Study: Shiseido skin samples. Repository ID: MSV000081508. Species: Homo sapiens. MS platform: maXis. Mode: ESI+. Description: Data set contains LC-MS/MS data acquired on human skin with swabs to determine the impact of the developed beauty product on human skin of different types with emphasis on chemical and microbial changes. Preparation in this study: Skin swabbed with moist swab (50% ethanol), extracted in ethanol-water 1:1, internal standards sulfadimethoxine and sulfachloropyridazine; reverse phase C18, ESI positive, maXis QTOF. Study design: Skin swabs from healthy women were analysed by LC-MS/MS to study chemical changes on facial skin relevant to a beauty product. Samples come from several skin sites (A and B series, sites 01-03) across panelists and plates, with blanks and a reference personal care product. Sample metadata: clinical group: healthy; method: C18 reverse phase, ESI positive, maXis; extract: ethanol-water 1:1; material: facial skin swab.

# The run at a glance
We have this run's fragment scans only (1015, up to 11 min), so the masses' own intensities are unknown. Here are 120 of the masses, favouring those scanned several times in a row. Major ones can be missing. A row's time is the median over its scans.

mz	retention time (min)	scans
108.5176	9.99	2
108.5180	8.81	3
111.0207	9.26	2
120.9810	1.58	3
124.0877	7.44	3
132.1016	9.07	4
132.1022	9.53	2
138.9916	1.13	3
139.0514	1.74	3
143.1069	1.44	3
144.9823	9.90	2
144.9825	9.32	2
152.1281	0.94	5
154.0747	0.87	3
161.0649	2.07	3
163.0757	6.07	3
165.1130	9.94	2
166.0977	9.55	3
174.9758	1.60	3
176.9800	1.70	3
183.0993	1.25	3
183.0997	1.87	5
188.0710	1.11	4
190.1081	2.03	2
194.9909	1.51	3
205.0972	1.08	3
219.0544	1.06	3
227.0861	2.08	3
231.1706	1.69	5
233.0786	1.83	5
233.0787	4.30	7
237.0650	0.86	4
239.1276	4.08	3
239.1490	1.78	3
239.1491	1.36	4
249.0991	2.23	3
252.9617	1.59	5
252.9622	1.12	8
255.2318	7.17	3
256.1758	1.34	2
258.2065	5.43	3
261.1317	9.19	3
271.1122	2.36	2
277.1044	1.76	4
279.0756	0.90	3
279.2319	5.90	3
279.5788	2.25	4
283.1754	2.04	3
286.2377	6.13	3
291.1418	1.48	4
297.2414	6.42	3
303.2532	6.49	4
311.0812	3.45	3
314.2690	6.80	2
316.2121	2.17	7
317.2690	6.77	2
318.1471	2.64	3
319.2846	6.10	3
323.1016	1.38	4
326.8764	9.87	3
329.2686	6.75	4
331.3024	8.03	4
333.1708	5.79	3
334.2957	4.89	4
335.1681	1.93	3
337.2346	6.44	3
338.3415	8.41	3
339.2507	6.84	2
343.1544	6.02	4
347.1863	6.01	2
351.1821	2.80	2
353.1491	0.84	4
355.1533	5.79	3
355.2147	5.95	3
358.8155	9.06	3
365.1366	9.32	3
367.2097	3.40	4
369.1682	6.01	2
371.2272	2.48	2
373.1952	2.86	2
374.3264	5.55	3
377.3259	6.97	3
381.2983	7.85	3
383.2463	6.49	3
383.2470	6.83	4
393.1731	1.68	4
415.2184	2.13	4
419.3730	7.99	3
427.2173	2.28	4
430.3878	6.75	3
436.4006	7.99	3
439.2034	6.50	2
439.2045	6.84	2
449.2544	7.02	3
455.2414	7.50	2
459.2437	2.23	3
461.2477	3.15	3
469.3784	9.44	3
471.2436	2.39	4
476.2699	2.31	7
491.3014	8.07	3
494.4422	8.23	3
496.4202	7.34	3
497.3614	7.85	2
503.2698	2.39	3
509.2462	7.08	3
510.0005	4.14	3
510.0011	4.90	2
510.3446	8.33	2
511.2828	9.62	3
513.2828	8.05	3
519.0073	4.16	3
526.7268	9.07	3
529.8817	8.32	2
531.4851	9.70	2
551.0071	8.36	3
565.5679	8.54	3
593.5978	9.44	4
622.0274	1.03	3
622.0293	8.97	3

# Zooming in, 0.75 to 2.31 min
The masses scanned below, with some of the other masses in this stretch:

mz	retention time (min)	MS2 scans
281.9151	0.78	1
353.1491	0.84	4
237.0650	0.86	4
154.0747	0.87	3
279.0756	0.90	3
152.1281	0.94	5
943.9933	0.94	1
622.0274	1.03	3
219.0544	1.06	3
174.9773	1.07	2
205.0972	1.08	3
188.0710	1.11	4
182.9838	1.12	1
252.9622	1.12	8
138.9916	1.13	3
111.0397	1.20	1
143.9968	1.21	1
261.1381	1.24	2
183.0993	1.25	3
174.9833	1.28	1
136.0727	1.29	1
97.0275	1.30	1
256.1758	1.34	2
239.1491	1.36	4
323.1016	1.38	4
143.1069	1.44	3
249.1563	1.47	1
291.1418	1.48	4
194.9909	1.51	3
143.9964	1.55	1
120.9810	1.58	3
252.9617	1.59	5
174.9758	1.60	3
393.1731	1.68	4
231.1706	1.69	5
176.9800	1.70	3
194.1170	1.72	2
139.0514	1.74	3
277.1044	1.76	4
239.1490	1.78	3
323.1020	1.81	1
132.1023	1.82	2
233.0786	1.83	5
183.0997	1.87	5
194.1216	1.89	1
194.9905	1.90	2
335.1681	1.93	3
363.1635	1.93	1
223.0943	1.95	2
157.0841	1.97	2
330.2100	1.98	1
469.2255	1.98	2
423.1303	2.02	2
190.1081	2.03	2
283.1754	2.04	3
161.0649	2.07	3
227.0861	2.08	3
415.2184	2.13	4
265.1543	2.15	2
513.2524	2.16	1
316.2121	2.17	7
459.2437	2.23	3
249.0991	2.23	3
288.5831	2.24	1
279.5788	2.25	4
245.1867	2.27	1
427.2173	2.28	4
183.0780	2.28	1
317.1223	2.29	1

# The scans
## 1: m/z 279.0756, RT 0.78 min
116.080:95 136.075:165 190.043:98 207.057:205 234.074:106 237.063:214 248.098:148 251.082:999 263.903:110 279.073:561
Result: Ion formula probably C16H11N2O3+. A better scan would help confirm this.
Annotated peaks: 207.057 C13H7N2O+ loss of C3H4O2 | 237.063 C14H9N2O2+ loss of C2H2O | 251.082 C15H11N2O2+ loss of CO | 279.073 precursor

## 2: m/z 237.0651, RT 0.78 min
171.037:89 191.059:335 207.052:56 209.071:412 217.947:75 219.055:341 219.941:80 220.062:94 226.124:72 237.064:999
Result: Likely formula C14H8N2O2 ([M+H]+, ion C14H9N2O2+). A better scan would help confirm this.
Chance of each structure for C14H8N2O2 [M+H]+: 0.20 O=c1[nH]c2cc3c4c(cccc4c2[nH]c1=O)C=C3 | 0.08 O=c1ccc2nc(O)cc3c4ccccc4n1c23 | 0.06 O=c1cccc(C#CC#Cc2cccc(=O)[nH]2)[nH]1 | 0.66 other
Annotated peaks: 191.059 C13H7N2+ loss of CH2O2 | 209.071 C13H9N2O+ loss of CO | 237.064 precursor

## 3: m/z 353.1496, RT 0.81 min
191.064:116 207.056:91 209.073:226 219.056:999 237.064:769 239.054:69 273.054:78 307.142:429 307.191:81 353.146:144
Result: Ion formula probably C20H21N2O4+.
Annotated peaks: 207.056 C13H7N2O+ | 209.073 C13H9N2O+ | 237.064 C14H9N2O2+ | 307.142 C19H19N2O2+ loss of CH2O2 | 353.146 precursor

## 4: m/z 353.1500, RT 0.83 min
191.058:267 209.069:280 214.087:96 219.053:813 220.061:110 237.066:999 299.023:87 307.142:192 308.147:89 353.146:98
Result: Ion formula probably C20H21N2O4+.
Annotated peaks: 209.069 C13H9N2O+ | 214.087 C13H12NO2+ | 220.061 C11H10NO4+ | 237.066 C14H9N2O2+ | 307.142 C19H19N2O2+ loss of CH2O2 | 353.146 precursor

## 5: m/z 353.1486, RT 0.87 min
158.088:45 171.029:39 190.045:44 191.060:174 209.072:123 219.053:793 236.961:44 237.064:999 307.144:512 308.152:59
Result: Ion formula probably C20H21N2O4+.
Annotated peaks: 191.060 C13H7N2+ | 209.072 C13H9N2O+ | 237.064 C14H9N2O2+ | 307.144 C19H19N2O2+ loss of CH2O2

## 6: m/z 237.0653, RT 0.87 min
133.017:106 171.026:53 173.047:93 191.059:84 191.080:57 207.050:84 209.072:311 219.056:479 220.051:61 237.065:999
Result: Likely formula C14H8N2O2 ([M+H]+, ion C14H9N2O2+). A better scan would help confirm this.
Chance of each structure for C14H8N2O2 [M+H]+: 0.22 O=c1[nH]c2cc3c4c(cccc4c2[nH]c1=O)C=C3 | 0.09 O=c1ccc2nc(O)cc3c4ccccc4n1c23 | 0.07 O=c1cccc(C#CC#Cc2cccc(=O)[nH]2)[nH]1 | 0.62 other
Annotated peaks: 191.059 C13H7N2+ loss of CH2O2 | 209.072 C13H9N2O+ loss of CO | 237.065 precursor

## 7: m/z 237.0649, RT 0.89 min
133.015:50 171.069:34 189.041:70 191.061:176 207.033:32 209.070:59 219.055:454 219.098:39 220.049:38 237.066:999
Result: Likely formula C14H8N2O2 ([M+H]+, ion C14H9N2O2+). A better scan would help confirm this.
Chance of each structure for C14H8N2O2 [M+H]+: 0.22 O=c1[nH]c2cc3c4c(cccc4c2[nH]c1=O)C=C3 | 0.09 O=c1ccc2nc(O)cc3c4ccccc4n1c23 | 0.07 O=c1cccc(C#CC#Cc2cccc(=O)[nH]2)[nH]1 | 0.62 other
Annotated peaks: 191.061 C13H7N2+ loss of CH2O2 | 209.070 C13H9N2O+ loss of CO | 237.066 precursor

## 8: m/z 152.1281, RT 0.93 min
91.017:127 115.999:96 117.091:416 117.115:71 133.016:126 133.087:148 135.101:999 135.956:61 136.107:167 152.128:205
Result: Likely formula C6H14O3 ([M+NH4]+, ion C6H18NO3+). A better scan would help confirm this.
Chance of each structure for C6H14O3 [M+NH4]+: 0.25 2-(2-Ethoxyethoxy)ethanol, CCOCCOCCO | 0.05 1,1'-oxydi-2-propanol, CC(O)COCC(C)O | 0.04 3-(3-hydroxypropoxy)propan-1-ol, OCCCOCCCO | 0.66 other
Annotated peaks: 117.091 C6H13O2+ loss of H2O + NH3 | 135.101 C6H15O3+ loss of NH3 | 152.128 precursor

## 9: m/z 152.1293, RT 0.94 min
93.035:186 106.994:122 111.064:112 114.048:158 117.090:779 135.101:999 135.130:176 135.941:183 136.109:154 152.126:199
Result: Likely formula C6H14O3 ([M+NH4]+, ion C6H18NO3+). A better scan would help confirm this.
Chance of each structure for C6H14O3 [M+NH4]+: 0.25 2-(2-Ethoxyethoxy)ethanol, CCOCCOCCO | 0.05 1,1'-oxydi-2-propanol, CC(O)COCC(C)O | 0.04 3-(3-hydroxypropoxy)propan-1-ol, OCCCOCCCO | 0.66 other
Annotated peaks: 117.090 C6H13O2+ loss of H2O + NH3 | 135.101 C6H15O3+ loss of NH3 | 152.126 precursor

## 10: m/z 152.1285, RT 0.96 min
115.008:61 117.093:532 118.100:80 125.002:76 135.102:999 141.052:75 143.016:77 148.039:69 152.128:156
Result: Likely formula C6H14O3 ([M+NH4]+, ion C6H18NO3+). A better scan would help confirm this.
Chance of each structure for C6H14O3 [M+NH4]+: 0.25 2-(2-Ethoxyethoxy)ethanol, CCOCCOCCO | 0.05 1,1'-oxydi-2-propanol, CC(O)COCC(C)O | 0.04 3-(3-hydroxypropoxy)propan-1-ol, OCCCOCCCO | 0.66 other
Annotated peaks: 135.102 C6H15O3+ loss of NH3 | 152.128 precursor

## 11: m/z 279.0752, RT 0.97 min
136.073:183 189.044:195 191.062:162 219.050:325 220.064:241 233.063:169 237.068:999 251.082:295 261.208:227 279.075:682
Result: Ion formula probably C16H11N2O3+. A better scan would help confirm this.
Annotated peaks: 191.062 C13H7N2+ loss of C3H4O3 | 237.068 C14H9N2O2+ loss of C2H2O | 251.082 C15H11N2O2+ loss of CO | 279.075 precursor

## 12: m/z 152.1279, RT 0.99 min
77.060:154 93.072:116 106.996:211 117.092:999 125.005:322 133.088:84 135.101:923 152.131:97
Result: Ion formula probably C6H18NO3+.
Annotated peaks: 77.060 C3H9O2+ loss of C3H9NO | 117.092 C6H13O2+ loss of H2O + NH3 | 135.101 C6H15O3+ loss of NH3

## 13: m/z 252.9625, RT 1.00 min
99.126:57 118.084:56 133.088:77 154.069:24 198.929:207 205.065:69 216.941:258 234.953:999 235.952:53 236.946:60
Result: Reads as inorganic or metal-containing ion.

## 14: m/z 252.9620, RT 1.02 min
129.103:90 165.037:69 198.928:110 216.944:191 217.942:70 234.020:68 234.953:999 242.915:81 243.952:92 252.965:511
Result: Reads as inorganic or metal-containing ion.

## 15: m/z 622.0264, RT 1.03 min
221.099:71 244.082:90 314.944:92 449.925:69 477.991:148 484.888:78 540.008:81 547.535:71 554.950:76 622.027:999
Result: No confident formula. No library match.

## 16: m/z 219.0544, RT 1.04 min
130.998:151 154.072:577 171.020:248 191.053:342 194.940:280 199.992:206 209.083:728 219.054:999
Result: Likely calcium adduct ion: CaC7H15O5+. A better scan would help confirm this.

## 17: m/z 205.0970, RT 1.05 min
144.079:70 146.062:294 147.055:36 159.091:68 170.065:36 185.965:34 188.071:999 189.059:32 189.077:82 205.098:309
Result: [M+H]+ of C11H12N2O2, probably Tryptophan, NC(Cc1c[nH]c2ccccc12)C(=O)O.
Chance of each structure for C11H12N2O2 [M+H]+: 0.81 Tryptophan, NC(Cc1c[nH]c2ccccc12)C(=O)O | 0.19 other
Annotated peaks: 144.079 C10H10N+ loss of CH3NO2 | 146.062 C9H8NO+ loss of C2H5NO | 159.091 C10H11N2+ tryptophan immonium | 188.071 C11H10NO2+ loss of NH3 | 205.098 precursor

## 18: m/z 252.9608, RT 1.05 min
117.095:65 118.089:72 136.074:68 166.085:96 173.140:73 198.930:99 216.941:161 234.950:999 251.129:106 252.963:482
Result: Reads as inorganic or metal-containing ion.

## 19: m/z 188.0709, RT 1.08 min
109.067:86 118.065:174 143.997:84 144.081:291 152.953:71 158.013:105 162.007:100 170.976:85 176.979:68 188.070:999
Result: Comes out with scan 17, and the two masses fit one molecule, C11H12N2O2, as [M+H]+ there and [M+H-NH3]+ here. That would make the ion C11H10NO2+.

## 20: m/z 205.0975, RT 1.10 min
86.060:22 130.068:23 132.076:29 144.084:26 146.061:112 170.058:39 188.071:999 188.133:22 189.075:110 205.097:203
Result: [M+H]+ of C11H12N2O2, probably Tryptophan, NC(Cc1c[nH]c2ccccc12)C(=O)O. Likely class: Indoles and derivatives. A better scan would help confirm this.
Chance of each structure for C11H12N2O2 [M+H]+: 0.72 Tryptophan, NC(Cc1c[nH]c2ccccc12)C(=O)O | 0.28 other
Annotated peaks: 146.061 C9H8NO+ loss of C2H5NO | 188.071 C11H10NO2+ loss of NH3 | 205.097 precursor

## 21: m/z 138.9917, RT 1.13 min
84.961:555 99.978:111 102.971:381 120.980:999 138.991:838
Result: Likely calcium adduct ion: CaCH7O5+.

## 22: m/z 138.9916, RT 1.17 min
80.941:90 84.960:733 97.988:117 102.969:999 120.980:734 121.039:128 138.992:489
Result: Likely calcium adduct ion: CaCH7O5+.

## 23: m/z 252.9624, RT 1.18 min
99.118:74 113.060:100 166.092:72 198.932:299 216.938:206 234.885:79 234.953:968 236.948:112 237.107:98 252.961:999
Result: Reads as inorganic or metal-containing ion.

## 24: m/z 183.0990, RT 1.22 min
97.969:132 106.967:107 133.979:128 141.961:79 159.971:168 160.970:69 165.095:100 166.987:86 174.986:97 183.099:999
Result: Reads as inorganic or metal-containing ion. A better scan would help confirm this.

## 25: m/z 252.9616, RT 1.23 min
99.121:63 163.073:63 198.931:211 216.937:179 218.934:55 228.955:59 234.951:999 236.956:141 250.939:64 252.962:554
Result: Reads as inorganic or metal-containing ion. A better scan would help confirm this.

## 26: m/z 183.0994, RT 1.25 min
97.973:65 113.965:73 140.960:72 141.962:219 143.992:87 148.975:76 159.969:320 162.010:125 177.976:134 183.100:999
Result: Reads as inorganic or metal-containing ion.

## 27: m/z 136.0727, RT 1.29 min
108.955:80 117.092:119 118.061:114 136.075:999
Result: Ion formula probably C6H11NNaO+. Another ion of the same compound would help confirm this.

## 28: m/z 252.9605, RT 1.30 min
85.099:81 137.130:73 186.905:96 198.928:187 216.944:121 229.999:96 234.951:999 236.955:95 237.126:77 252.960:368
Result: Reads as inorganic or metal-containing ion.

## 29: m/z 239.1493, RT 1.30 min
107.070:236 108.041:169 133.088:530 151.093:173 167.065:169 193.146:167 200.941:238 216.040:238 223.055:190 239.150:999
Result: Ion formula C10H23O6+; adduct and structure open. A better scan would help confirm this.

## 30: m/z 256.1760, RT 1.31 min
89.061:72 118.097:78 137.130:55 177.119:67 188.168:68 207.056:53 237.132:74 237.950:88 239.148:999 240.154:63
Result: [M+NH4]+ of C10H22O6, probably pentaethylene glycol, OCCOCCOCCOCCOCCO. A better scan would help confirm this.
Chance of each structure for C10H22O6 [M+NH4]+: 0.82 pentaethylene glycol, OCCOCCOCCOCCOCCO | 0.18 other
Annotated peaks: 89.061 C4H9O2+ | 239.148 C10H23O6+ loss of NH3

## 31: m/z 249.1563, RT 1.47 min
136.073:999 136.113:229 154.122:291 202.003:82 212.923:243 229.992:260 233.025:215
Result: Ion formula probably C12H22N2NaO2+. Another ion of the same compound would help confirm this.
Annotated peaks: 136.073 C6H11NNaO+ | 136.113 C9H14N+ | 154.122 C9H16NO+ loss of C3H6NNaO

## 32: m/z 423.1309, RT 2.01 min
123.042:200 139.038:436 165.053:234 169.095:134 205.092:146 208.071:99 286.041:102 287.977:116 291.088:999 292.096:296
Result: [M+H]+ of C20H22O10; a weak lead is Oc1ccc(C2Oc3cc(OC4OCC(O)C(O)C4O)cc(O)c3CC2O)cc1O or something close to it. Likely class: Flavonoids.
Chance of each structure for C20H22O10 [M+H]+: 0.22 Oc1ccc(C2Oc3cc(OC4OCC(O)C(O)C4O)cc(O)c3CC2O)cc1O | 0.09 OCC1OC(Oc2cc(O)c3c(c2)OC(c2ccc(O)c(O)c2)C(O)C3)C(O)C1O | 0.08 OCC1OC(OC2Cc3c(O)cc(O)cc3OC2c2ccc(O)c(O)c2)C(O)C1O | 0.61 other
Annotated peaks: 123.042 C7H7O2+ | 139.038 C7H7O3+ | 165.053 C9H9O3+ | 291.088 C15H15O6+

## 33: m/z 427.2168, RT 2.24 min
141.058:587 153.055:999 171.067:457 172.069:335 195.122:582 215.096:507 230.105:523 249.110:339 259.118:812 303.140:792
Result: No confident formula. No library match.

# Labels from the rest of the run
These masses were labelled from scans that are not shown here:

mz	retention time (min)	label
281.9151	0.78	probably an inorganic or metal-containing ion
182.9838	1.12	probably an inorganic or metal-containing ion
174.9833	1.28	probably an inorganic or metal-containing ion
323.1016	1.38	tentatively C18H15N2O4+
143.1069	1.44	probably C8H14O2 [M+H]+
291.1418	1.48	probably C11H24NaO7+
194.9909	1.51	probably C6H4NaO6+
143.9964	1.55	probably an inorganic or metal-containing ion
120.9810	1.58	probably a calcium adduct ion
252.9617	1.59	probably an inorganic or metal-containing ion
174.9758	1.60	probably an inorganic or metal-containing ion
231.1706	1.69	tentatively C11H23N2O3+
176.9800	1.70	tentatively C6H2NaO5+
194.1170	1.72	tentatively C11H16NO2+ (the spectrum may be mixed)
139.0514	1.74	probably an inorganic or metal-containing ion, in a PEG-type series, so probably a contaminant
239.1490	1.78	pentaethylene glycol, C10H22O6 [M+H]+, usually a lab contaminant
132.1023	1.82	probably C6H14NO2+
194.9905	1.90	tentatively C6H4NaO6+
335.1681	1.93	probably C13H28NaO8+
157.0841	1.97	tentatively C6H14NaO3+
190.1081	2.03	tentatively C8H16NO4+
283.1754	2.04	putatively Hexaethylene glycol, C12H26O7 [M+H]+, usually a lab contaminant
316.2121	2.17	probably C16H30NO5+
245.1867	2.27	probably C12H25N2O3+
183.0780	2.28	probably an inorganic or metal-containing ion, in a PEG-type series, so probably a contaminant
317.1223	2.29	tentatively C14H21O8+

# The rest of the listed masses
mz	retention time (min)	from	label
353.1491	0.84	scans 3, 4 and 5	tentatively C20H21N2O4+
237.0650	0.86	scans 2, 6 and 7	probably C14H8N2O2 [M+H]+
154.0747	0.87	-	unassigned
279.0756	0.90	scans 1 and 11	tentatively C16H11N2O3+
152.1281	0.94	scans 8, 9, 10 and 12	probably C6H14O3 [M+NH4]+
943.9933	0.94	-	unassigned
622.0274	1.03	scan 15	unassigned
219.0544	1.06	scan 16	probably a calcium adduct ion
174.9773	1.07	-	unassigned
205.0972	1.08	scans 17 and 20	likely Tryptophan, C11H12N2O2 [M+H]+
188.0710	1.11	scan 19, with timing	probably [M+H-NH3]+ of the molecule that gives 205.0972 (likely Tryptophan)
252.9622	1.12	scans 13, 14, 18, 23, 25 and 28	probably an inorganic or metal-containing ion
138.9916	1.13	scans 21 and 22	probably a calcium adduct ion
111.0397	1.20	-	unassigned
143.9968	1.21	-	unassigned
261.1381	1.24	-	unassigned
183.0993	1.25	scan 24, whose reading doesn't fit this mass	unassigned
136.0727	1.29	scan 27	tentatively C6H11NNaO+
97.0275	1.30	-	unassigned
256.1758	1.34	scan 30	likely pentaethylene glycol, C10H22O6 [M+NH4]+, usually a lab contaminant
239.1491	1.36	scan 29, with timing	probably [M+H]+ of the molecule that gives 256.1758 (likely pentaethylene glycol), usually a lab contaminant
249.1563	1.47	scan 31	tentatively C12H22N2NaO2+
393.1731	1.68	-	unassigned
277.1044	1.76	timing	probably [M+K]+ of the molecule that gives 239.1490 (pentaethylene glycol), usually a lab contaminant
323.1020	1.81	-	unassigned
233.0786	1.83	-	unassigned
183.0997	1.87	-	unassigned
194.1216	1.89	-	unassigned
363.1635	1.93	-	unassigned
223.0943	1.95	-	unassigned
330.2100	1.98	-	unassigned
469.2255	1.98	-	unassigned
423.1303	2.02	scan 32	tentatively Oc1ccc(C2Oc3cc(OC4OCC(O)C(O)C4O)cc(O)c3CC2O)cc1O or an isomer, C20H22O10 [M+H]+
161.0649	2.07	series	probably an ethoxylated polymer, one of a series with steps of C2H4O
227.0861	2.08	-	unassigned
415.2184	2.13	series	probably an ethoxylated polymer, one of a series with steps of C2H4O
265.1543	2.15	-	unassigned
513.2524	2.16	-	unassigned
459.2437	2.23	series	probably an ethoxylated polymer, one of a series with steps of C2H4O
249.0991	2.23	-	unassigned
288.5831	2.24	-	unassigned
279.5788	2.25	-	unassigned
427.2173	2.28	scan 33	unassigned

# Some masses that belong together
- At 1.08 min, 2 masses probably come from one molecule, likely Tryptophan (C11H12N2O2): 205.0972 [M+H]+ and 188.0710 [M+H-NH3]+.
- At 1.34 min, 2 masses probably come from one molecule, likely pentaethylene glycol (C10H22O6), usually a lab contaminant: 256.1758 [M+NH4]+ and 239.1491 [M+H]+.
- At 1.78 min, 2 masses probably come from one molecule, pentaethylene glycol (C10H22O6), usually a lab contaminant: 239.1490 [M+H]+ and 277.1044 [M+K]+.